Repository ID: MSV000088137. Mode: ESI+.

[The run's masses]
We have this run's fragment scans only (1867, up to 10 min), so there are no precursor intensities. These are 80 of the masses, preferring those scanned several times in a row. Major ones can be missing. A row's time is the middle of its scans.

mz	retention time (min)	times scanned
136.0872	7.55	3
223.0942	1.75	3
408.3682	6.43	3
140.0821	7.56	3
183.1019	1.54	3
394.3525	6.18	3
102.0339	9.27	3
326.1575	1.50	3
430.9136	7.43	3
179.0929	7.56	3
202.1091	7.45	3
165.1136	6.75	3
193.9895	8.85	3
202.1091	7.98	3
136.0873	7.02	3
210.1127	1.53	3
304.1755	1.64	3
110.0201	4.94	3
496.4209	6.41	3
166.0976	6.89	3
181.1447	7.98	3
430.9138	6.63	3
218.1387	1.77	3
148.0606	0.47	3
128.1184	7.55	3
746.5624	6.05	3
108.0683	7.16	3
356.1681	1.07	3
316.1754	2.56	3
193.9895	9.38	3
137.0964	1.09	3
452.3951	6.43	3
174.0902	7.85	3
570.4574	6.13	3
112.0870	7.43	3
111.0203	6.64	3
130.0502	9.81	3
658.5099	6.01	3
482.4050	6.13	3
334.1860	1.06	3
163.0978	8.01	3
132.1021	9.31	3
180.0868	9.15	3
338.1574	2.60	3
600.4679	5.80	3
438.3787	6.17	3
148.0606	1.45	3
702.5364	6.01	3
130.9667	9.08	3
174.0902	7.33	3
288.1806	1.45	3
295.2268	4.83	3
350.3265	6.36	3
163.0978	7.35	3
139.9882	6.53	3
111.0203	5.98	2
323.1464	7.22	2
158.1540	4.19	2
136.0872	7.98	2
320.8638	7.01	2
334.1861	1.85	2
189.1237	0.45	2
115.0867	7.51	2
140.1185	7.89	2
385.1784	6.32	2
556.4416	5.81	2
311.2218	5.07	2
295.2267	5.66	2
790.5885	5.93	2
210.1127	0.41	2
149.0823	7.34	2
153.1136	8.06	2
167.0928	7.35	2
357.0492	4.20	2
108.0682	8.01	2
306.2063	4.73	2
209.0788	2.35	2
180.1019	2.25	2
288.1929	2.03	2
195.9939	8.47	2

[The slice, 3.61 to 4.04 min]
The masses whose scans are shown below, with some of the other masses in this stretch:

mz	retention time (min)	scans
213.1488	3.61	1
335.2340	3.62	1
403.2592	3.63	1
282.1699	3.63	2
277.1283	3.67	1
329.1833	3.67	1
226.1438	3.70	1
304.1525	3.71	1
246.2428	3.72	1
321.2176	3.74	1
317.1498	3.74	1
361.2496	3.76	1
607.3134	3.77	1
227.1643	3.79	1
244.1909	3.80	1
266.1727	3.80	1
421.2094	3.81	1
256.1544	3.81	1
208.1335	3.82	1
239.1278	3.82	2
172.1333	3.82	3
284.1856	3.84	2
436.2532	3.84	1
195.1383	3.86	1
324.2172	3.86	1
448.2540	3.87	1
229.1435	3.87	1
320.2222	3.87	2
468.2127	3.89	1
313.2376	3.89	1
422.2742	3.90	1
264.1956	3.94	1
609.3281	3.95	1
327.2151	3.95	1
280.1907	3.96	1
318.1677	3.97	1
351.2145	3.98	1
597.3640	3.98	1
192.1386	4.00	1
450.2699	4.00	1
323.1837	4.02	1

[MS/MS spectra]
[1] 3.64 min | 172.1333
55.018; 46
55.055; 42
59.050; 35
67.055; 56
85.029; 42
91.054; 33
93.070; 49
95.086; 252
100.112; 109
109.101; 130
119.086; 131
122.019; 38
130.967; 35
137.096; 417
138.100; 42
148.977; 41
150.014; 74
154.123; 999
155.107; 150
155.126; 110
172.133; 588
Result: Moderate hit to gabapentin, NCC1(CC(=O)O)CCCCC1; C9H17NO2 as [M+H]+. The formula is firmer than the structure. Belongs to Organic acids and derivatives > Carboxylic acids and derivatives.
Annotated peaks: 55.018: C3H3O+; 67.055: C5H7+; 91.054: C7H7+; 93.070: C7H9+; 95.086: C7H11+; 109.101: C8H13+; 119.086: C9H11+; 137.096: C9H13O+; 154.123: C9H16NO+; 155.107: C9H15O2+; 172.133: C9H18NO2+ precursor

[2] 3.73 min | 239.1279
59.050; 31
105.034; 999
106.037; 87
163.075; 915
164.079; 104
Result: C13H19O4+; most likely C13H18O4 as [M+H]+. No structure assigned. Likely class: Benzene and substituted derivatives.
Annotated peaks: 105.034: C7H5O+; 163.075: C10H11O2+

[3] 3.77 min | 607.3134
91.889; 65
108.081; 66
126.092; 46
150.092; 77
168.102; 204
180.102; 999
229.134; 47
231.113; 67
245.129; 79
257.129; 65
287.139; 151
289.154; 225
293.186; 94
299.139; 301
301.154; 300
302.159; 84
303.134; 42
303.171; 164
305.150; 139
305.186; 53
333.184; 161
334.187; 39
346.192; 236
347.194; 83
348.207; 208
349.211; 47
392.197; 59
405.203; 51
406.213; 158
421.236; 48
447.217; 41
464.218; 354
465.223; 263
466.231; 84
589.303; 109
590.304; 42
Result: C33H43N4O7+; most likely C33H42N4O7 as [M+H]+. No structure assigned. Likely class: Tetrapyrroles and derivatives.
Annotated peaks: 108.081: C7H10N+; 126.092: C7H12NO+; 150.092: C9H12NO+; 168.102: C9H14NO2+; 180.102: C10H14NO2+; 229.134: C14H17N2O+; 231.113: C13H15N2O2+; 245.129: C14H17N2O2+; 257.129: C15H17N2O2+; 287.139: C16H19N2O3+; 289.154: C16H21N2O3+; 293.186: C16H25N2O3+; 299.139: C17H19N2O3+; 301.154: C17H21N2O3+; 303.134: C16H19N2O4+; 303.171: C17H23N2O3+; 305.150: C16H21N2O4+; 305.186: C17H25N2O3+; 333.184: C21H23N3O+•; 346.192: C22H24N3O+; 348.207: C22H26N3O+; 392.197: C23H26N3O3+; 405.203: C21H29N2O6+; 406.213: C24H28N3O3+; 447.217: C28H31O5+; 464.218: C26H30N3O5+; 589.303: C33H41N4O6+

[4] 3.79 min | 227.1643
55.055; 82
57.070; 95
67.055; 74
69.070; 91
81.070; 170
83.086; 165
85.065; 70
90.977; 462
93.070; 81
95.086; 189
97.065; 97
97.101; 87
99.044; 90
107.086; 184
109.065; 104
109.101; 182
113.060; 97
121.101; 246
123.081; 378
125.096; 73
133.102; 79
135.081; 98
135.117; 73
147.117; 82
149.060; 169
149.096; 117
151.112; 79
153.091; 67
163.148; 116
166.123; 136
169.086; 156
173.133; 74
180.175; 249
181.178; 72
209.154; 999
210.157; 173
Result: C13H23O3+; most likely C13H22O3 as [M+H]+. No structure assigned.
Annotated peaks: 55.055: C4H7+; 57.070: C4H9+; 67.055: C5H7+; 69.070: C5H9+; 81.070: C6H9+; 83.086: C6H11+; 85.065: C5H9O+; 93.070: C7H9+; 95.086: C7H11+; 97.065: C6H9O+; 97.101: C7H13+; 99.044: C5H7O2+; 107.086: C8H11+; 109.065: C7H9O+; 109.101: C8H13+; 113.060: C6H9O2+; 121.101: C9H13+; 123.081: C8H11O+; 125.096: C8H13O+; 133.102: C10H13+; 135.117: C10H15+; 147.117: C11H15+; 149.096: C10H13O+; 151.112: C10H15O+; 153.091: C9H13O2+; 163.148: C12H19+; 169.086: C9H13O3+; 173.133: C13H17+; 209.154: C13H21O2+

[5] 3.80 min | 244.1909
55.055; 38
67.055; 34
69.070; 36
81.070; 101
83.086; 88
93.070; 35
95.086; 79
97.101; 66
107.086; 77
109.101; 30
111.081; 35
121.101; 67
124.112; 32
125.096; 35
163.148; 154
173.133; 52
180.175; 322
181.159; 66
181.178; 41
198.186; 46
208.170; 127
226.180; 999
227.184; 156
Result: Appears at about the same time as scan 4, and the two masses fit one molecule, C13H22O3, as [M+H]+ there and [M+NH4]+ here. The ion is then C13H26NO3+.
Annotated peaks: 81.070: C6H9+; 83.086: C6H11+; 95.086: C7H11+; 97.101: C7H13+; 107.086: C8H11+; 121.101: C9H13+; 163.148: C12H19+; 173.133: C13H17+; 180.175: C12H22N+; 181.159: C12H21O+; 198.186: C12H24NO+; 208.170: C13H22NO+; 226.180: C13H24NO2+
Possible structures for C13H25NO3 [M+H]+ (probability): 13-amino-13-oxotridecanoic acid, NC(=O)CCCCCCCCCCCC(=O)O (in silico) 21%; something else 79%

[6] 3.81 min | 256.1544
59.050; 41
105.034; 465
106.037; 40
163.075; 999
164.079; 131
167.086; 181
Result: Elutes with scan 2, and the two masses fit one molecule, C13H18O4, as [M+H]+ there and [M+NH4]+ here. That would make the ion C13H22NO4+.
Annotated peaks: 59.050: C3H7O+; 105.034: C7H5O+; 163.075: C10H11O2+; 167.086: C13H11+

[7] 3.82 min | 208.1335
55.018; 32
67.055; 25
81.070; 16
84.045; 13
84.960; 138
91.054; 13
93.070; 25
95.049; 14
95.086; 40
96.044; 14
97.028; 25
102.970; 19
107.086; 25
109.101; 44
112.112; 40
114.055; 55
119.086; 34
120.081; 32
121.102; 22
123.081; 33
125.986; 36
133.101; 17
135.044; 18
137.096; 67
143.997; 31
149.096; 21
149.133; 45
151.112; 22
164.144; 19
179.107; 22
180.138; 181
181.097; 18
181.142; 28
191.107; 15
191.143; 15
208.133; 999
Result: Composition C12H18NO2+; not identified further.
Annotated peaks: 55.018: C3H3O+; 67.055: C5H7+; 81.070: C6H9+; 84.045: C4H6NO+; 91.054: C7H7+; 93.070: C7H9+; 95.049: C6H7O+; 95.086: C7H11+; 96.044: C5H6NO+; 97.028: C5H5O2+; 107.086: C8H11+; 109.101: C8H13+; 112.112: C7H14N+; 114.055: C5H8NO2+; 119.086: C9H11+; 120.081: C8H10N+; 121.102: C9H13+; 123.081: C8H11O+; 133.101: C10H13+; 135.044: C8H7O2+; 137.096: C9H13O+; 149.096: C10H13O+; 149.133: C11H17+; 151.112: C10H15O+; 164.144: C11H18N+; 179.107: C11H15O2+; 180.138: C11H18NO+; 191.107: C12H15O2+; 208.133: C12H18NO2+ precursor

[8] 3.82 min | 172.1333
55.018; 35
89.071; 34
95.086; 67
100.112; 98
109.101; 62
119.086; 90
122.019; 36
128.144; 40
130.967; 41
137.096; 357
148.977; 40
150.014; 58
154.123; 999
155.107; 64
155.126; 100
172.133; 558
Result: C9H17NO2, [M+H]+: gabapentin or an isomer (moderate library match). NCC1(CC(=O)O)CCCCC1. Class: Organic acids and derivatives > Carboxylic acids and derivatives.
Annotated peaks: 55.018: C3H3O+; 95.086: C7H11+; 109.101: C8H13+; 119.086: C9H11+; 137.096: C9H13O+; 154.123: C9H16NO+; 155.107: C9H15O2+; 172.133: C9H18NO2+ precursor

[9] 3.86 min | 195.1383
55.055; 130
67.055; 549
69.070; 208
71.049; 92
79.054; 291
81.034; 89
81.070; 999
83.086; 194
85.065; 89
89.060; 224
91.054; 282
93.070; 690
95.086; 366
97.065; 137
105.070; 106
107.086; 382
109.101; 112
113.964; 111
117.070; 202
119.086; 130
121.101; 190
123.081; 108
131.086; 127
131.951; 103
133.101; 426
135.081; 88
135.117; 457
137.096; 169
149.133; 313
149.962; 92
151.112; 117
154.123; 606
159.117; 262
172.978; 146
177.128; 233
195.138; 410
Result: Composition C12H19O2+; not identified further.
Annotated peaks: 55.055: C4H7+; 67.055: C5H7+; 69.070: C5H9+; 71.049: C4H7O+; 79.054: C6H7+; 81.034: C5H5O+; 81.070: C6H9+; 83.086: C6H11+; 85.065: C5H9O+; 91.054: C7H7+; 93.070: C7H9+; 95.086: C7H11+; 97.065: C6H9O+; 105.070: C8H9+; 107.086: C8H11+; 109.101: C8H13+; 117.070: C9H9+; 119.086: C9H11+; 121.101: C9H13+; 123.081: C8H11O+; 131.086: C10H11+; 133.101: C10H13+; 135.081: C9H11O+; 135.117: C10H15+; 137.096: C9H13O+; 149.133: C11H17+; 151.112: C10H15O+; 159.117: C12H15+; 177.128: C12H17O+; 195.138: C12H19O2+ precursor

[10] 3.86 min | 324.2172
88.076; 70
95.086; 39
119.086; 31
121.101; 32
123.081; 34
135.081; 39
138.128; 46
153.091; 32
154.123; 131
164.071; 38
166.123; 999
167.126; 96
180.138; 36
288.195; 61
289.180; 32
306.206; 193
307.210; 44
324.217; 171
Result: Composition C18H30NO4+; not identified further.
Annotated peaks: 88.076: C4H10NO+; 138.128: C9H16N+; 154.123: C9H16NO+; 166.123: C10H16NO+; 288.195: C18H26NO2+; 306.206: C18H28NO3+; 324.217: C18H30NO4+ precursor

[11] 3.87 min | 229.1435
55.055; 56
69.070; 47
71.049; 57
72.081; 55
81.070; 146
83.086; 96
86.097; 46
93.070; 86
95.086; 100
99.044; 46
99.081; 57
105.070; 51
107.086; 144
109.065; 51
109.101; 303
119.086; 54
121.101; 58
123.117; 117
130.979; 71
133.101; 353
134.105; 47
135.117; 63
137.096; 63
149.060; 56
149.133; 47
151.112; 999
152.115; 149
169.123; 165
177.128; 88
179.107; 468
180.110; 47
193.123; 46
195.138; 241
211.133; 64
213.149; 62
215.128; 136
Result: C12H21O4+; most likely C12H20O4 as [M+H]+. No structure assigned.
Annotated peaks: 55.055: C4H7+; 69.070: C5H9+; 71.049: C4H7O+; 81.070: C6H9+; 83.086: C6H11+; 93.070: C7H9+; 95.086: C7H11+; 99.044: C5H7O2+; 99.081: C6H11O+; 105.070: C8H9+; 107.086: C8H11+; 109.065: C7H9O+; 109.101: C8H13+; 119.086: C9H11+; 121.101: C9H13+; 123.117: C9H15+; 133.101: C10H13+; 135.117: C10H15+; 137.096: C9H13O+; 149.060: C9H9O2+; 149.133: C11H17+; 151.112: C10H15O+; 169.123: C10H17O2+; 179.107: C11H15O2+; 193.123: C12H17O2+; 211.133: C12H19O3+; 215.128: C11H19O4+

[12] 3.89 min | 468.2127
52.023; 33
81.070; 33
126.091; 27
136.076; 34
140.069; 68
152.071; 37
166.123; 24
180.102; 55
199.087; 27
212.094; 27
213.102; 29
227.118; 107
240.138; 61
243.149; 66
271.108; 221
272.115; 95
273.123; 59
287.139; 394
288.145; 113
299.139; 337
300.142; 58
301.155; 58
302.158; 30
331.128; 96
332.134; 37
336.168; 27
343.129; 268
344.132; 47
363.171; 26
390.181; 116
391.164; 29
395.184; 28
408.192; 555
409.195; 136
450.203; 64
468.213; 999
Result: C25H30N3O6+; most likely C25H29N3O6 as [M+H]+. No structure assigned. Likely class: Tetrapyrroles and derivatives.
Annotated peaks: 81.070: C6H9+; 126.091: C7H12NO+; 136.076: C8H10NO+; 152.071: C8H10NO2+; 166.123: C10H16NO+; 180.102: C10H14NO2+; 199.087: C12H11N2O+; 213.102: C13H13N2O+; 227.118: C14H15N2O+; 240.138: C16H18NO+; 243.149: C15H19N2O+; 271.108: C15H15N2O3+; 272.115: C15H16N2O3+•; 287.139: C16H19N2O3+; 299.139: C17H19N2O3+; 301.155: C17H21N2O3+; 331.128: C17H19N2O5+; 343.129: C18H19N2O5+; 363.171: C22H23N2O3+; 390.181: C23H24N3O3+; 391.164: C23H23N2O4+; 408.192: C23H26N3O4+; 450.203: C25H28N3O5+; 468.213: C25H30N3O6+ precursor
Possible structures for C25H29N3O6 [M+H]+ (probability): CCC1=C(C)C(=Cc2[nH]c(C=C3NC(=O)C(C)=C3CCC(=O)O)c(CCC(=O)O)c2C)NC1=O (in silico) 10%; CCC1=C(C)C(=O)NC1=Cc1[nH]c(C=C2NC(=O)C(C)=C2CCC(=O)O)c(CCC(=O)O)c1C (in silico) 3%; something else 87%

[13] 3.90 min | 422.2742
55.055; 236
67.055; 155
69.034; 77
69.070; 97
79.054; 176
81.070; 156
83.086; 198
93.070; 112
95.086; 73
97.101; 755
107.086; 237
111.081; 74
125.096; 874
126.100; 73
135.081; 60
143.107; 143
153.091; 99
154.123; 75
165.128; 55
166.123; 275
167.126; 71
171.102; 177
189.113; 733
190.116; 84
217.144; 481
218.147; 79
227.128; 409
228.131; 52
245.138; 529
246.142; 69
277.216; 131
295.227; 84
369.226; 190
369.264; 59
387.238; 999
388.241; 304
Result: Composition C20H40NO8+; not identified further. Likely class: Fatty Acyls.
Annotated peaks: 55.055: C4H7+; 67.055: C5H7+; 69.034: C4H5O+; 69.070: C5H9+; 79.054: C6H7+; 81.070: C6H9+; 83.086: C6H11+; 93.070: C7H9+; 95.086: C7H11+; 97.101: C7H13+; 107.086: C8H11+; 111.081: C7H11O+; 125.096: C8H13O+; 135.081: C9H11O+; 143.107: C8H15O2+; 153.091: C9H13O2+; 154.123: C9H16NO+; 165.128: C11H17O+; 166.123: C10H16NO+; 171.102: C9H15O3+; 189.113: C9H17O4+; 217.144: C11H21O4+; 227.128: C12H19O4+; 245.138: C12H21O5+; 277.216: C18H29O2+; 295.227: C18H31O3+; 387.238: C20H35O7+

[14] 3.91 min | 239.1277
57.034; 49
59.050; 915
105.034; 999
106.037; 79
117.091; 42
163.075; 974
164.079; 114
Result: C13H19O4+; most likely C13H18O4 as [M+H]+. No structure assigned. Likely class: Benzene and substituted derivatives.
Annotated peaks: 57.034: C3H5O+; 59.050: C3H7O+; 105.034: C7H5O+; 117.091: C6H13O2+; 163.075: C10H11O2+
Possible structures for C13H18O4 [M+H]+ (probability): 1-(1-hydroxypropan-2-yloxy)propan-2-yl benzoate, CC(CO)OCC(C)OC(=O)c1ccccc1 5%; 3-(3-hydroxypropoxy)propyl benzoate, O=C(OCCCOCCCO)c1ccccc1 4%; 1-(2-hydroxypropoxy)propan-2-yl benzoate, CC(O)COCC(C)OC(=O)c1ccccc1 3%; something else 88%

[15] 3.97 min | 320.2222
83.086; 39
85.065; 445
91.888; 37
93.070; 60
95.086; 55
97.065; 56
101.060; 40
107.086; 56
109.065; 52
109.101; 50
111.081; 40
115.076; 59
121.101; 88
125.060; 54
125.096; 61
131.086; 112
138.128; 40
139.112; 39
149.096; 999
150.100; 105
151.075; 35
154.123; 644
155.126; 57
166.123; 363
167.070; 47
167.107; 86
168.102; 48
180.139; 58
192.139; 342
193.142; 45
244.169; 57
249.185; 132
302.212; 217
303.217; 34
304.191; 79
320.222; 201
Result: Composition C19H30NO3+; not identified further.
Annotated peaks: 85.065: C5H9O+; 93.070: C7H9+; 95.086: C7H11+; 97.065: C6H9O+; 107.086: C8H11+; 109.065: C7H9O+; 109.101: C8H13+; 115.076: C6H11O2+; 121.101: C9H13+; 125.060: C7H9O2+; 125.096: C8H13O+; 131.086: C10H11+; 138.128: C9H16N+; 149.096: C10H13O+; 154.123: C9H16NO+; 166.123: C10H16NO+; 167.070: C9H11O3+; 167.107: C10H15O2+; 168.102: C9H14NO2+; 180.139: C11H18NO+; 192.139: C12H18NO+; 244.169: C16H22NO+; 249.185: C16H25O2+; 302.212: C19H28NO2+; 304.191: C18H26NO3+; 320.222: C19H30NO3+ precursor

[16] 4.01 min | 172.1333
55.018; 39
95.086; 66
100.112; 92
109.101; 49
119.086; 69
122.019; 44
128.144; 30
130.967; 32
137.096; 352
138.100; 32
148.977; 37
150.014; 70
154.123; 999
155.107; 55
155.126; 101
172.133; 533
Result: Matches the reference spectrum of gabapentin. Formula C9H17NO2, ion [M+H]+, structure NCC1(CC(=O)O)CCCCC1. Class: Carboxylic acids and derivatives.
Annotated peaks: 55.018: C3H3O+; 95.086: C7H11+; 109.101: C8H13+; 119.086: C9H11+; 137.096: C9H13O+; 154.123: C9H16NO+; 155.107: C9H15O2+; 172.133: C9H18NO2+ precursor

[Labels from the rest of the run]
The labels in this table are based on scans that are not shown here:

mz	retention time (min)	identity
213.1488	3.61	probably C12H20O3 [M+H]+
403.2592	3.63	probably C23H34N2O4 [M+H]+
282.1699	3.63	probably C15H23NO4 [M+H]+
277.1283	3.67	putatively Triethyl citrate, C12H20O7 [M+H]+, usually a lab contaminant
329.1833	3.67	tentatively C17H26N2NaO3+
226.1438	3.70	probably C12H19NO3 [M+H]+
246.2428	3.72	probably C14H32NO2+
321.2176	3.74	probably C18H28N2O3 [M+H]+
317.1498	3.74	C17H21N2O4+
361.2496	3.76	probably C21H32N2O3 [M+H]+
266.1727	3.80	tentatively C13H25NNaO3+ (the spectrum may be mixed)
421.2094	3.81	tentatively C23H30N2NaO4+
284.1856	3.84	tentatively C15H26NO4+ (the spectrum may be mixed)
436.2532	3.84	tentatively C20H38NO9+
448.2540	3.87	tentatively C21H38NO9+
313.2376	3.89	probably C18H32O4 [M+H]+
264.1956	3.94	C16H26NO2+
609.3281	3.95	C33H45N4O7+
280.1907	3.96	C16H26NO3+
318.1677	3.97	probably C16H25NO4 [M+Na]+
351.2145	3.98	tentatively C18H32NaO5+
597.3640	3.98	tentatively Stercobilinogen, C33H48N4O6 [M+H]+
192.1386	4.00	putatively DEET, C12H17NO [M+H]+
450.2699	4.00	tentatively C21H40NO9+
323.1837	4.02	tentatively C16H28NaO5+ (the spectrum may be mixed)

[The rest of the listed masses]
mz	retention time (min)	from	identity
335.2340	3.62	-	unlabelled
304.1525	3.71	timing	probably [M+Na]+ of the molecule that gives 282.1699 (C15H23NO4)
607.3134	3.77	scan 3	probably C33H42N4O7 [M+H]+
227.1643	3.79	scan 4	probably C13H22O3 [M+H]+
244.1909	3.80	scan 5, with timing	probably [M+NH4]+ of the molecule that gives 227.1643 (C13H22O3)
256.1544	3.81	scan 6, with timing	probably [M+NH4]+ of the molecule that gives 239.1278 (C13H18O4)
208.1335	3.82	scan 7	C12H18NO2+
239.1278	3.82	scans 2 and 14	probably C13H18O4 [M+H]+
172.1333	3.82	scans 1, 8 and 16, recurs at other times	putatively gabapentin, C9H17NO2 [M+H]+ (perhaps background, or a peak's tail)
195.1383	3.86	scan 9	C12H19O2+
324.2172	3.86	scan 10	C18H30NO4+
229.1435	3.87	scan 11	probably C12H20O4 [M+H]+
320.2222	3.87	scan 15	C19H30NO3+
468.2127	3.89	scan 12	probably C25H29N3O6 [M+H]+
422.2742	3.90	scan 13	C20H40NO8+
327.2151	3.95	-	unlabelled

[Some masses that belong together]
- At 3.63 min, 2 masses probably come from one molecule, C15H23NO4: 282.1699 [M+H]+ and 304.1525 [M+Na]+.
- At 3.79 min, 2 masses probably come from one molecule, C13H22O3: 227.1643 [M+H]+ and 244.1909 [M+NH4]+.
- At 3.82 min, 2 masses probably come from one molecule, C13H18O4: 239.1278 [M+H]+ and 256.1544 [M+NH4]+.